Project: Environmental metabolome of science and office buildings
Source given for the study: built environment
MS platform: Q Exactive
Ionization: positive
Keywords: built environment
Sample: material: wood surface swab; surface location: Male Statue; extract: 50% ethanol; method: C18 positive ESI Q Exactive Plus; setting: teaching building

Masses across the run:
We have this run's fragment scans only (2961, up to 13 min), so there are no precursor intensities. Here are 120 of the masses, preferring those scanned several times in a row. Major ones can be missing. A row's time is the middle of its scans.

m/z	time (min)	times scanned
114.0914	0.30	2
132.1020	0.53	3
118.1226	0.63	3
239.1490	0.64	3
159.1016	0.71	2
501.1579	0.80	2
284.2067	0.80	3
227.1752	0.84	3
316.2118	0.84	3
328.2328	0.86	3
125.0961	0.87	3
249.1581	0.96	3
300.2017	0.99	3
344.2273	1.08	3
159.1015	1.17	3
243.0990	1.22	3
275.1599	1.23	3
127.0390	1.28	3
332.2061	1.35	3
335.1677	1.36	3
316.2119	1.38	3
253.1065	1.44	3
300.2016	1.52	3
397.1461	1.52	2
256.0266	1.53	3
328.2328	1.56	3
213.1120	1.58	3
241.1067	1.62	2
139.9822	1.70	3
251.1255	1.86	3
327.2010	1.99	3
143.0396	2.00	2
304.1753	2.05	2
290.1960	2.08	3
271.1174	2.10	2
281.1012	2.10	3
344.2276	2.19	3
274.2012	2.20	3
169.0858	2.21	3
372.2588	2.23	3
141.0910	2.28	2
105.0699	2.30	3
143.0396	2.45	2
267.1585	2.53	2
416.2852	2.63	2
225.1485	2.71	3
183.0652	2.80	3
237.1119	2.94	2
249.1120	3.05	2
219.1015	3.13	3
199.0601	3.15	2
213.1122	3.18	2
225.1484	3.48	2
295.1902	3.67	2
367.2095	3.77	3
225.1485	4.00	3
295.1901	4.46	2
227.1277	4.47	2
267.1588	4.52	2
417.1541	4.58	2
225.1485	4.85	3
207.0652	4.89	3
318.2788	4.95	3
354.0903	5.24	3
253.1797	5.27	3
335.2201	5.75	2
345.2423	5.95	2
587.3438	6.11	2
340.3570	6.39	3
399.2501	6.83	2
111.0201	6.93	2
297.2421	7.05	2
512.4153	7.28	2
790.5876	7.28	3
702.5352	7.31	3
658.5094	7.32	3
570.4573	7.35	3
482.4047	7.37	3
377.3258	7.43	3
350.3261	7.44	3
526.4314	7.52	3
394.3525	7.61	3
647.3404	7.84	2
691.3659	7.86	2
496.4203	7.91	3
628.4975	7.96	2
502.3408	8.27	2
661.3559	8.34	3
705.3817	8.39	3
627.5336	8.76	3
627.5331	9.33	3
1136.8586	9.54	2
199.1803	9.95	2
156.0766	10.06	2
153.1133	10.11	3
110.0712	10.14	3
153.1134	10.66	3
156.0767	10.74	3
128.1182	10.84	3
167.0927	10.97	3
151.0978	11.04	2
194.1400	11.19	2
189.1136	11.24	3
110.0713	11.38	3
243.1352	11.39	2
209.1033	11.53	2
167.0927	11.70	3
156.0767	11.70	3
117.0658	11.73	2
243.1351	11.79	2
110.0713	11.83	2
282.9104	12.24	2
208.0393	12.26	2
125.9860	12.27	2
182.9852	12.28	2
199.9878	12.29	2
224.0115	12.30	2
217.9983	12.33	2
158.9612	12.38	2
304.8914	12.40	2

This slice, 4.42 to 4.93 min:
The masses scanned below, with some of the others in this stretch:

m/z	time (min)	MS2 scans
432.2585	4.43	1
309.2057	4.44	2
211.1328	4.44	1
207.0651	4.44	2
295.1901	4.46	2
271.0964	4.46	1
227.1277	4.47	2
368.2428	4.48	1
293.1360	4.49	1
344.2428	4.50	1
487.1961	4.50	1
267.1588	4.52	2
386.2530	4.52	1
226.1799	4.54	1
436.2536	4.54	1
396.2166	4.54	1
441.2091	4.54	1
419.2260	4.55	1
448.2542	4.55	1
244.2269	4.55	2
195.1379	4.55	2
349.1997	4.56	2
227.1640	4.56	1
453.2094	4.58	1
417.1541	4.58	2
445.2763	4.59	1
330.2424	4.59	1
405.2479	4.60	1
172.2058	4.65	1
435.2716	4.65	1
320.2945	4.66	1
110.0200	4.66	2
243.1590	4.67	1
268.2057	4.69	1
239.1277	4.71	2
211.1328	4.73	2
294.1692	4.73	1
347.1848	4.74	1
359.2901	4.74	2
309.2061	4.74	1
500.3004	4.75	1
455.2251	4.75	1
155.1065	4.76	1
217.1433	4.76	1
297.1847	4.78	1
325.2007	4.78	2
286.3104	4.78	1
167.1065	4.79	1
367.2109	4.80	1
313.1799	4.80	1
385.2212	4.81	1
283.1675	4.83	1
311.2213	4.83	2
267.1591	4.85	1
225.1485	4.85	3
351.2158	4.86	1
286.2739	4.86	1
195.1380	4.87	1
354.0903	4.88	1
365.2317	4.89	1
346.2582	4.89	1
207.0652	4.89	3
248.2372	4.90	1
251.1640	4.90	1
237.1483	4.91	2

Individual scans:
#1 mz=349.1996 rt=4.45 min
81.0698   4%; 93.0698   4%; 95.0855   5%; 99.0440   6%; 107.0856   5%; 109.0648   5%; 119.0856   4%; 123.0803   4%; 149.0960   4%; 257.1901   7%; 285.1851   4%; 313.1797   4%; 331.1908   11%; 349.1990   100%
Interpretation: Ion formula probably C20H29O5+. (p = 0.74).
Fragment ions: 81.0698 = C6H9+ | 93.0698 = C7H9+ | 95.0855 = C7H11+ | 99.0440 = C5H7O2+ | 107.0856 = C8H11+ | 109.0648 = C7H9O+ | 119.0856 = C9H11+ | 123.0803 = C8H11O+ | 149.0960 = C10H13O+ | 257.1901 = C18H25O+ | 285.1851 = C19H25O2+ | 313.1797 = C20H25O3+ | 331.1908 = C20H27O4+ | 349.1990 = C20H29O5+ precursor

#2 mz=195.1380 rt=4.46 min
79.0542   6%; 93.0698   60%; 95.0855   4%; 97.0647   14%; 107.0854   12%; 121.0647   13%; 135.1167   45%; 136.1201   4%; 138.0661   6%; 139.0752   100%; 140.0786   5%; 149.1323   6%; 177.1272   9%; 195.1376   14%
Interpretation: Composition C12H19O2+; not identified further. (p = 1.00).
Fragment ions: 79.0542 = C6H7+ | 93.0698 = C7H9+ | 95.0855 = C7H11+ | 97.0647 = C6H9O+ | 107.0854 = C8H11+ | 121.0647 = C8H9O+ | 135.1167 = C10H15+ | 139.0752 = C8H11O2+ | 149.1323 = C11H17+ | 177.1272 = C12H17O+ | 195.1376 = C12H19O2+ precursor

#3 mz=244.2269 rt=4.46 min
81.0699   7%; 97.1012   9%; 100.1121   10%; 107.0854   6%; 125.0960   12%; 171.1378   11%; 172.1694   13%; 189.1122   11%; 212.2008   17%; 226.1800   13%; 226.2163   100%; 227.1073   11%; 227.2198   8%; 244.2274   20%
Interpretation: Ion C14H30NO2+, likely [M+H]+ of C14H29NO2; structure open. (p = 0.77).
Fragment ions: 81.0699 = C6H9+ | 97.1012 = C7H13+ | 100.1121 = C6H14N+ | 107.0854 = C8H11+ | 125.0960 = C8H13O+ | 171.1378 = C10H19O2+ | 172.1694 = C10H22NO+ | 212.2008 = C13H26NO+ | 226.2163 = C14H28NO+ | 244.2274 = C14H30NO2+ precursor

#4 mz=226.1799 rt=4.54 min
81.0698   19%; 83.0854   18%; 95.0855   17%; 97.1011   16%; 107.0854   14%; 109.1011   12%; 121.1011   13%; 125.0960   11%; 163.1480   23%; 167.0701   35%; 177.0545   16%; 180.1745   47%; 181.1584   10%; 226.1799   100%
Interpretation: Ion formula probably C13H24NO2+. (p = 0.81).
Fragment ions: 81.0698 = C6H9+ | 83.0854 = C6H11+ | 95.0855 = C7H11+ | 97.1011 = C7H13+ | 107.0854 = C8H11+ | 109.1011 = C8H13+ | 121.1011 = C9H13+ | 125.0960 = C8H13O+ | 163.1480 = C12H19+ | 180.1745 = C12H22N+ | 181.1584 = C12H21O+ | 226.1799 = C13H24NO2+ precursor

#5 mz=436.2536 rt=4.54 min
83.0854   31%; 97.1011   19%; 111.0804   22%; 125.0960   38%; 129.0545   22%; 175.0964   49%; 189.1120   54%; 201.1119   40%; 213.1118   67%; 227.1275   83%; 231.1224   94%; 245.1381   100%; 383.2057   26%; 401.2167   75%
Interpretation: Ion formula probably C20H38NO9+.
Fragment ions: 83.0854 = C6H11+ | 97.1011 = C7H13+ | 111.0804 = C7H11O+ | 125.0960 = C8H13O+ | 129.0545 = C6H9O3+ | 175.0964 = C8H15O4+ | 189.1120 = C9H17O4+ | 201.1119 = C10H17O4+ | 213.1118 = C11H17O4+ | 227.1275 = C12H19O4+ | 231.1224 = C11H19O5+ | 245.1381 = C12H21O5+ | 383.2057 = C20H31O7+ | 401.2167 = C20H33O8+

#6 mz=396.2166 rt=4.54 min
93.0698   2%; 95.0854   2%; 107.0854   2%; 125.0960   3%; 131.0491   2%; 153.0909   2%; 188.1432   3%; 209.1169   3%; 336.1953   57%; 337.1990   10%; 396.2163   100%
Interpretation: Ion C24H30NO4+, likely [M+H]+ of C24H29NO4; structure open. (p = 0.78).
Fragment ions: 125.0960 = C8H13O+ | 188.1432 = C13H18N+ | 209.1169 = C12H17O3+ | 336.1953 = C22H26NO2+ | 396.2163 = C24H30NO4+ precursor

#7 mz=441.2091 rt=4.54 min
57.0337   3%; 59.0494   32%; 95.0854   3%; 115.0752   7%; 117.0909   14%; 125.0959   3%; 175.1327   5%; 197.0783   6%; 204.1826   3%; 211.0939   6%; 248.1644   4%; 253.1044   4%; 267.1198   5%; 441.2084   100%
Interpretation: Ion C20H34NaO9+, likely [M+Na]+ of C20H34O9; structure open. (p = 0.96).
Fragment ions: 57.0337 = C3H5O+ | 59.0494 = C3H7O+ | 95.0854 = C7H11+ | 115.0752 = C6H11O2+ | 117.0909 = C6H13O2+ | 125.0959 = C8H13O+ | 175.1327 = C9H19O3+ | 197.0783 = C8H14NaO4+ | 211.0939 = C9H16NaO4+ | 253.1044 = C11H18NaO5+ | 267.1198 = C12H20NaO5+ | 441.2084 = C20H34NaO9+ precursor

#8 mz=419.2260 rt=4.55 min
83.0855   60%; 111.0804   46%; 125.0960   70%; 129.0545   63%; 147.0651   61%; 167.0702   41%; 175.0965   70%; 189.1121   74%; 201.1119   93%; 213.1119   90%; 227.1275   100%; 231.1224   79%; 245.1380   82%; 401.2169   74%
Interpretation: Elutes with scan 7, and together they fit one molecule, C20H34O9, as [M+Na]+ there and [M+H]+ here. From this scan alone: Likely magnesium adduct ion: MgC17H36N4O4Cl+. (p = 0.58)

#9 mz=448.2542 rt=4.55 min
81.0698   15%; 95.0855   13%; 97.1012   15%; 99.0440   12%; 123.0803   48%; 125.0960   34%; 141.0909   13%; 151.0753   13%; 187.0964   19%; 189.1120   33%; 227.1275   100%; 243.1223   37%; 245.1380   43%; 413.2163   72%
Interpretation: Ion formula probably C21H38NO9+.
Fragment ions: 81.0698 = C6H9+ | 95.0855 = C7H11+ | 97.1012 = C7H13+ | 99.0440 = C5H7O2+ | 123.0803 = C8H11O+ | 125.0960 = C8H13O+ | 141.0909 = C8H13O2+ | 151.0753 = C9H11O2+ | 187.0964 = C9H15O4+ | 189.1120 = C9H17O4+ | 227.1275 = C12H19O4+ | 243.1223 = C12H19O5+ | 245.1380 = C12H21O5+ | 413.2163 = C21H33O8+

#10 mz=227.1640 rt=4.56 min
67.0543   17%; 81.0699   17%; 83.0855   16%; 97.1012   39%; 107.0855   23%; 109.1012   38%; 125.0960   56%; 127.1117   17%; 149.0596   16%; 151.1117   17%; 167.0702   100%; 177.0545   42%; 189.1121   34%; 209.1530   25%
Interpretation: Ion C13H23O3+, likely [M+H]+ of C13H22O3; structure open. (p = 0.93).
Fragment ions: 67.0543 = C5H7+ | 81.0699 = C6H9+ | 83.0855 = C6H11+ | 97.1012 = C7H13+ | 107.0855 = C8H11+ | 109.1012 = C8H13+ | 125.0960 = C8H13O+ | 127.1117 = C8H15O+ | 151.1117 = C10H15O+ | 209.1530 = C13H21O2+

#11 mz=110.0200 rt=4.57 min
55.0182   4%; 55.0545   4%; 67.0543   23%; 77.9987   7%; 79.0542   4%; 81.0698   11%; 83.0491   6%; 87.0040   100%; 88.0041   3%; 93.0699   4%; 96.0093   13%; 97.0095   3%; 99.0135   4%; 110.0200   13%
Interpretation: Likely inorganic or metal-containing ion. This scan alone may not settle the call. (p = 0.89)

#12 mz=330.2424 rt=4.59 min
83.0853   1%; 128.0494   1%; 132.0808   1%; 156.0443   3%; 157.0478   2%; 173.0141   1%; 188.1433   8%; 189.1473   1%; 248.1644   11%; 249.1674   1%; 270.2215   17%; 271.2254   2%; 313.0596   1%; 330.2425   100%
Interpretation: Composition C21H32NO2+; not identified further. (p = 0.90).
Fragment ions: 156.0443 = C10H6NO+ | 188.1433 = C13H18N+ | 248.1644 = C15H22NO2+ | 270.2215 = C19H28N+ | 330.2425 = C21H32NO2+ precursor

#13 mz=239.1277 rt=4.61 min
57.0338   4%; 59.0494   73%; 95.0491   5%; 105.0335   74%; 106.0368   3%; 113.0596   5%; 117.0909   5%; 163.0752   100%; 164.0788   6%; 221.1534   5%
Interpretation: Composition C13H19O4+; not identified further. (p = 1.00). Class: Benzene and substituted derivatives.
Fragment ions: 57.0338 = C3H5O+ | 59.0494 = C3H7O+ | 95.0491 = C6H7O+ | 105.0335 = C7H5O+ | 113.0596 = C6H9O2+ | 117.0909 = C6H13O2+ | 163.0752 = C10H11O2+

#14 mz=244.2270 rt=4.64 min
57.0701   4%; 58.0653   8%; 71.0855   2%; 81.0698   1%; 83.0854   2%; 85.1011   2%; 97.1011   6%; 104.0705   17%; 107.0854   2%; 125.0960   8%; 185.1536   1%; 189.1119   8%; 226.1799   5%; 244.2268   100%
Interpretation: Ion C14H30NO2+, likely [M+H]+ of C14H29NO2; structure open. (p = 0.80).
Fragment ions: 57.0701 = C4H9+ | 58.0653 = C3H8N+ | 71.0855 = C5H11+ | 81.0698 = C6H9+ | 83.0854 = C6H11+ | 85.1011 = C6H13+ | 97.1011 = C7H13+ | 104.0705 = C4H10NO2+ | 107.0854 = C8H11+ | 125.0960 = C8H13O+ | 185.1536 = C11H21O2+ | 244.2268 = C14H30NO2+ precursor

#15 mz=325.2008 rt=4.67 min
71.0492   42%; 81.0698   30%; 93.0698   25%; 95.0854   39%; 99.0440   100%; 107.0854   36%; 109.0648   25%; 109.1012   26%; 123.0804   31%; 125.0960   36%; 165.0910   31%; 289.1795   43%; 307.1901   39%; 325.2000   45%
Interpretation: Composition C18H29O5+; not identified further. (p = 1.00).
Fragment ions: 71.0492 = C4H7O+ | 81.0698 = C6H9+ | 93.0698 = C7H9+ | 95.0854 = C7H11+ | 99.0440 = C5H7O2+ | 107.0854 = C8H11+ | 109.0648 = C7H9O+ | 109.1012 = C8H13+ | 123.0804 = C8H11O+ | 125.0960 = C8H13O+ | 165.0910 = C10H13O2+ | 289.1795 = C18H25O3+ | 307.1901 = C18H27O4+ | 325.2000 = C18H29O5+ precursor

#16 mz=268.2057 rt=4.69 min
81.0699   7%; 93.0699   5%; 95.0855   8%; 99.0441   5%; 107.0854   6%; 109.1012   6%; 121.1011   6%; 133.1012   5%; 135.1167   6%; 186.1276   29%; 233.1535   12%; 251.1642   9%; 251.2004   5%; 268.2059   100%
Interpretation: Ion formula probably C19H26N+. (p = 0.58).
Fragment ions: 81.0699 = C6H9+ | 93.0699 = C7H9+ | 95.0855 = C7H11+ | 107.0854 = C8H11+ | 109.1012 = C8H13+ | 121.1011 = C9H13+ | 133.1012 = C10H13+ | 135.1167 = C10H15+ | 186.1276 = C13H16N+ | 268.2059 = C19H26N+ precursor

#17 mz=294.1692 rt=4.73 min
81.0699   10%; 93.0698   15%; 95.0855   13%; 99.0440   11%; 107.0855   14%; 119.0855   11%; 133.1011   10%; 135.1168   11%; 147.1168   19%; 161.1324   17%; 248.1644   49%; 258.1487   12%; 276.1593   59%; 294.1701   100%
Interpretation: Ion formula probably C16H24NO4+. (p = 0.62).
Fragment ions: 81.0699 = C6H9+ | 93.0698 = C7H9+ | 95.0855 = C7H11+ | 99.0440 = C5H7O2+ | 107.0855 = C8H11+ | 119.0855 = C9H11+ | 133.1011 = C10H13+ | 135.1168 = C10H15+ | 147.1168 = C11H15+ | 161.1324 = C12H17+ | 248.1644 = C15H22NO2+ | 258.1487 = C16H20NO2+ | 276.1593 = C16H22NO3+ | 294.1701 = C16H24NO4+ precursor

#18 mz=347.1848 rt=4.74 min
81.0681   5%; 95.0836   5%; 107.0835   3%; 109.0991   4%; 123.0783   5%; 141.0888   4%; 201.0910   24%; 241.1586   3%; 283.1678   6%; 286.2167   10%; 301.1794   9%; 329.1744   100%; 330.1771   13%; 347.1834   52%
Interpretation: Ion formula probably C20H27O5+. Another ion of the same compound would help confirm this. (p = 0.87).
Fragment ions: 201.0910 = C13H13O2+ | 301.1794 = C19H25O3+ | 329.1744 = C20H25O4+ | 347.1834 = C20H27O5+ precursor

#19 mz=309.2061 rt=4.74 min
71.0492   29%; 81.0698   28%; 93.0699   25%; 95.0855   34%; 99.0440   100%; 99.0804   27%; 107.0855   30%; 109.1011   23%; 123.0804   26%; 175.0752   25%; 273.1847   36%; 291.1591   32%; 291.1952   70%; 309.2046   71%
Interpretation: Composition C18H29O4+; not identified further. (p = 1.00).
Fragment ions: 71.0492 = C4H7O+ | 81.0698 = C6H9+ | 93.0699 = C7H9+ | 95.0855 = C7H11+ | 99.0440 = C5H7O2+ | 99.0804 = C6H11O+ | 107.0855 = C8H11+ | 109.1011 = C8H13+ | 123.0804 = C8H11O+ | 273.1847 = C18H25O2+ | 291.1952 = C18H27O3+ | 309.2046 = C18H29O4+ precursor

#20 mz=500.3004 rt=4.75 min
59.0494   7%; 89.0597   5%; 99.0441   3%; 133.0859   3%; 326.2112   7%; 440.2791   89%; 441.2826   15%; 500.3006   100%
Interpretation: Composition C29H42NO6+; not identified further. (p = 0.97).
Fragment ions: 59.0494 = C3H7O+ | 326.2112 = C21H28NO2+ | 440.2791 = C27H38NO4+ | 500.3006 = C29H42NO6+ precursor

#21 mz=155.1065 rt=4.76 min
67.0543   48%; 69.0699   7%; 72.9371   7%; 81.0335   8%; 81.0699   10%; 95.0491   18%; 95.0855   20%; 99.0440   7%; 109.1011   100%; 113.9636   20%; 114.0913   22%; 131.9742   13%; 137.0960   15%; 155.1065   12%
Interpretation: Ion C9H15O2+, likely [M+H]+ of C9H14O2; structure open. (p = 0.80).
Fragment ions: 67.0543 = C5H7+ | 69.0699 = C5H9+ | 81.0335 = C5H5O+ | 81.0699 = C6H9+ | 95.0491 = C6H7O+ | 95.0855 = C7H11+ | 99.0440 = C5H7O2+ | 109.1011 = C8H13+ | 137.0960 = C9H13O+ | 155.1065 = C9H15O2+ precursor
Candidates for C9H14O2 [M+H]+, with the chance of each: 5-pent-1-enyloxolan-2-one, CCCC=CC1CCC(=O)O1 0.21 | other 0.79

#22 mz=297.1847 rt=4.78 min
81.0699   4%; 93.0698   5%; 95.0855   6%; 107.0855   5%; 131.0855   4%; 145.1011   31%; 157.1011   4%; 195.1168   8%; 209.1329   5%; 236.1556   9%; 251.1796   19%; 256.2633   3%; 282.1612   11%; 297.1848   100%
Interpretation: Composition C20H25O2+; not identified further. (p = 1.00). Class: Prenol lipids.
Fragment ions: 81.0699 = C6H9+ | 93.0698 = C7H9+ | 95.0855 = C7H11+ | 107.0855 = C8H11+ | 131.0855 = C10H11+ | 145.1011 = C11H13+ | 157.1011 = C12H13+ | 195.1168 = C15H15+ | 209.1329 = C16H17+ | 236.1556 = C18H20+• | 251.1796 = C19H23+ | 282.1612 = C19H22O2+• | 297.1848 = C20H25O2+ precursor

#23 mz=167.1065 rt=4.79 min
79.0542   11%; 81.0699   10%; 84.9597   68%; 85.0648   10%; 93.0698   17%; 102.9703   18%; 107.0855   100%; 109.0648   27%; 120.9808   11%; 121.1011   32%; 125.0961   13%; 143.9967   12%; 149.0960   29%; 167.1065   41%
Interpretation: Composition C10H15O2+; not identified further. (p = 1.00).
Fragment ions: 79.0542 = C6H7+ | 81.0699 = C6H9+ | 85.0648 = C5H9O+ | 93.0698 = C7H9+ | 107.0855 = C8H11+ | 109.0648 = C7H9O+ | 121.1011 = C9H13+ | 125.0961 = C8H13O+ | 149.0960 = C10H13O+ | 167.1065 = C10H15O2+ precursor

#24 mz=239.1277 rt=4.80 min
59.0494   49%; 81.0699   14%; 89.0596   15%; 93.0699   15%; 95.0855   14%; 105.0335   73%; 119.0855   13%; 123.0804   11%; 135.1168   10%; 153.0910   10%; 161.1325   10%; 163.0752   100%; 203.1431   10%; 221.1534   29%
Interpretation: Ion C13H19O4+, likely [M+H]+ of C13H18O4; structure open. (p = 0.90). Class: Benzene and substituted derivatives.
Fragment ions: 59.0494 = C3H7O+ | 81.0699 = C6H9+ | 89.0596 = C4H9O2+ | 93.0699 = C7H9+ | 95.0855 = C7H11+ | 105.0335 = C7H5O+ | 119.0855 = C9H11+ | 123.0804 = C8H11O+ | 135.1168 = C10H15+ | 153.0910 = C9H13O2+ | 161.1325 = C12H17+ | 163.0752 = C10H11O2+

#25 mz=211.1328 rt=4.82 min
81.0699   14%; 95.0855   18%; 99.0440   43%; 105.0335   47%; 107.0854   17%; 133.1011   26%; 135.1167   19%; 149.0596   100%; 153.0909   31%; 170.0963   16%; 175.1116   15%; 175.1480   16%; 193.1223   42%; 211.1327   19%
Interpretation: Composition C12H19O3+; not identified further. (p = 1.00).
Fragment ions: 81.0699 = C6H9+ | 95.0855 = C7H11+ | 99.0440 = C5H7O2+ | 105.0335 = C7H5O+ | 107.0854 = C8H11+ | 133.1011 = C10H13+ | 135.1167 = C10H15+ | 149.0596 = C9H9O2+ | 153.0909 = C9H13O2+ | 175.1116 = C12H15O+ | 193.1223 = C12H17O2+ | 211.1327 = C12H19O3+ precursor

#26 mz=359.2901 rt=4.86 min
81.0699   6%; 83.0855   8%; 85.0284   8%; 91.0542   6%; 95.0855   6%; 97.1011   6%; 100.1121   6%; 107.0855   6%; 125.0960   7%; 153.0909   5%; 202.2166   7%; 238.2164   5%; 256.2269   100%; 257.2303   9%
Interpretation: Ion C19H39N2O4+, likely [M+H]+ of C19H38N2O4; structure open. This scan alone may not settle the call. (p = 0.87).
Fragment ions: 81.0699 = C6H9+ | 83.0855 = C6H11+ | 85.0284 = C4H5O2+ | 91.0542 = C7H7+ | 95.0855 = C7H11+ | 97.1011 = C7H13+ | 100.1121 = C6H14N+ | 107.0855 = C8H11+ | 125.0960 = C8H13O+ | 153.0909 = C9H13O2+ | 202.2166 = C12H28NO+ | 238.2164 = C15H28NO+ | 256.2269 = C15H30NO2+

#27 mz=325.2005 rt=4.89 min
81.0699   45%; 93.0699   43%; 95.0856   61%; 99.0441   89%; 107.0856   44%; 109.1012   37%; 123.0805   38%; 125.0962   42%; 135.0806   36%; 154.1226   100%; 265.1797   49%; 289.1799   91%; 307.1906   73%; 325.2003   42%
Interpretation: Composition C18H29O5+; not identified further. (p = 1.00).
Fragment ions: 81.0699 = C6H9+ | 93.0699 = C7H9+ | 95.0856 = C7H11+ | 99.0441 = C5H7O2+ | 107.0856 = C8H11+ | 109.1012 = C8H13+ | 123.0805 = C8H11O+ | 125.0962 = C8H13O+ | 135.0806 = C9H11O+ | 265.1797 = C16H25O3+ | 289.1799 = C18H25O3+ | 307.1906 = C18H27O4+ | 325.2003 = C18H29O5+ precursor

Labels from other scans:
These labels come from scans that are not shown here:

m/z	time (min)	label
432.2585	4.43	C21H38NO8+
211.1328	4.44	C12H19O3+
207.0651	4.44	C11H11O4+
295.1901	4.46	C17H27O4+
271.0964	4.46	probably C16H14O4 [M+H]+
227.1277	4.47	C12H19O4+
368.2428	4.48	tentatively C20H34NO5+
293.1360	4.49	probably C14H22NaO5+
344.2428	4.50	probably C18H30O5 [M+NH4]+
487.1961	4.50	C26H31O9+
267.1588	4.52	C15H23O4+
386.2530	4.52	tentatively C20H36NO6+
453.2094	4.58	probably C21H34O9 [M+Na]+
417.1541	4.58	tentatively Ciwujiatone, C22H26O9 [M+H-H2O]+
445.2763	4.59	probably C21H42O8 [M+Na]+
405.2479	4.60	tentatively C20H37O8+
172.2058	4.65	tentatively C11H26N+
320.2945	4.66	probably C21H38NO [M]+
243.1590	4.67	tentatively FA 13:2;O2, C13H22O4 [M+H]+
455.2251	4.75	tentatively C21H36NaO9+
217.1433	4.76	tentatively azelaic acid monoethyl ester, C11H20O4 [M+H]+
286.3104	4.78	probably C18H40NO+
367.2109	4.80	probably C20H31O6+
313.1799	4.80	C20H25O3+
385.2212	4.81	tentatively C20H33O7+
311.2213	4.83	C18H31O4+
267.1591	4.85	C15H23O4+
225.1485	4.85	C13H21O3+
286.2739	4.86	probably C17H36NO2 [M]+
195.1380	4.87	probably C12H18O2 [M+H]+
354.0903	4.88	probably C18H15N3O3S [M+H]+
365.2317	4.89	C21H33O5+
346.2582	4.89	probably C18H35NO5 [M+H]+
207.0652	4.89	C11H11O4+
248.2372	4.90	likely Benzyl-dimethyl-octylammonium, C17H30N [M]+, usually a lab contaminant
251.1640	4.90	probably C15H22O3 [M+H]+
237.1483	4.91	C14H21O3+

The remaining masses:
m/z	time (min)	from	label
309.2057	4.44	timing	probably [M+H-H2O]+ of the molecule that gives 344.2428 (C18H30O5)
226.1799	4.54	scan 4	tentatively C13H24NO2+
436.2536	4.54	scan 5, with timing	probably [M+NH4]+ of the molecule that gives 441.2091 (C20H34O9)
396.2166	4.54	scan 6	probably C24H29NO4 [M+H]+
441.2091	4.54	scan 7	probably C20H34O9 [M+Na]+
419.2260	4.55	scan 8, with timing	probably [M+H]+ of the molecule that gives 441.2091 (C20H34O9)
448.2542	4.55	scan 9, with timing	probably [M+NH4]+ of the molecule that gives 453.2094 (C21H34O9)
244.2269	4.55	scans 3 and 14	probably C14H29NO2 [M+H]+
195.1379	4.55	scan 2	C12H19O2+
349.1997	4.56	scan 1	tentatively C20H29O5+
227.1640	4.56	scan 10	probably C13H22O3 [M+H]+
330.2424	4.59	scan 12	C21H32NO2+
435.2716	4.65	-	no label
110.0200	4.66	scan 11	probably an inorganic or metal-containing ion
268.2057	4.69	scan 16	tentatively C19H26N+
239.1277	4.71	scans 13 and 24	probably C13H18O4 [M+H]+
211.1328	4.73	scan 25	C12H19O3+
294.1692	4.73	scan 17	tentatively C16H24NO4+
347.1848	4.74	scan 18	tentatively C20H27O5+
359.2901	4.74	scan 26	probably C19H38N2O4 [M+H]+
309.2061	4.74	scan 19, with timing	probably [2M+H]+ of the molecule that gives 155.1065 (C9H14O2)
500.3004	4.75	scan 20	C29H42NO6+
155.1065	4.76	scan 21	probably C9H14O2 [M+H]+
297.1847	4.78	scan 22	C20H25O2+
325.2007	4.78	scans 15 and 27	C18H29O5+
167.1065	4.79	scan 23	C10H15O2+
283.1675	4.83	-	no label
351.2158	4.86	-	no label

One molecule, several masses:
- At 4.50 min, 2 masses probably come from one molecule, C18H30O5: 344.2428 [M+NH4]+ and 309.2057 [M+H-H2O]+.
- At 4.54 min, 3 masses probably come from one molecule, C20H34O9: 441.2091 [M+Na]+, 419.2260 [M+H]+ and 436.2536 [M+NH4]+.
- At 4.58 min, 2 masses probably come from one molecule, C21H34O9: 453.2094 [M+Na]+ and 448.2542 [M+NH4]+.
- At 4.76 min, 2 masses probably come from one molecule, C9H14O2: 155.1065 [M+H]+ and 309.2061 [2M+H]+.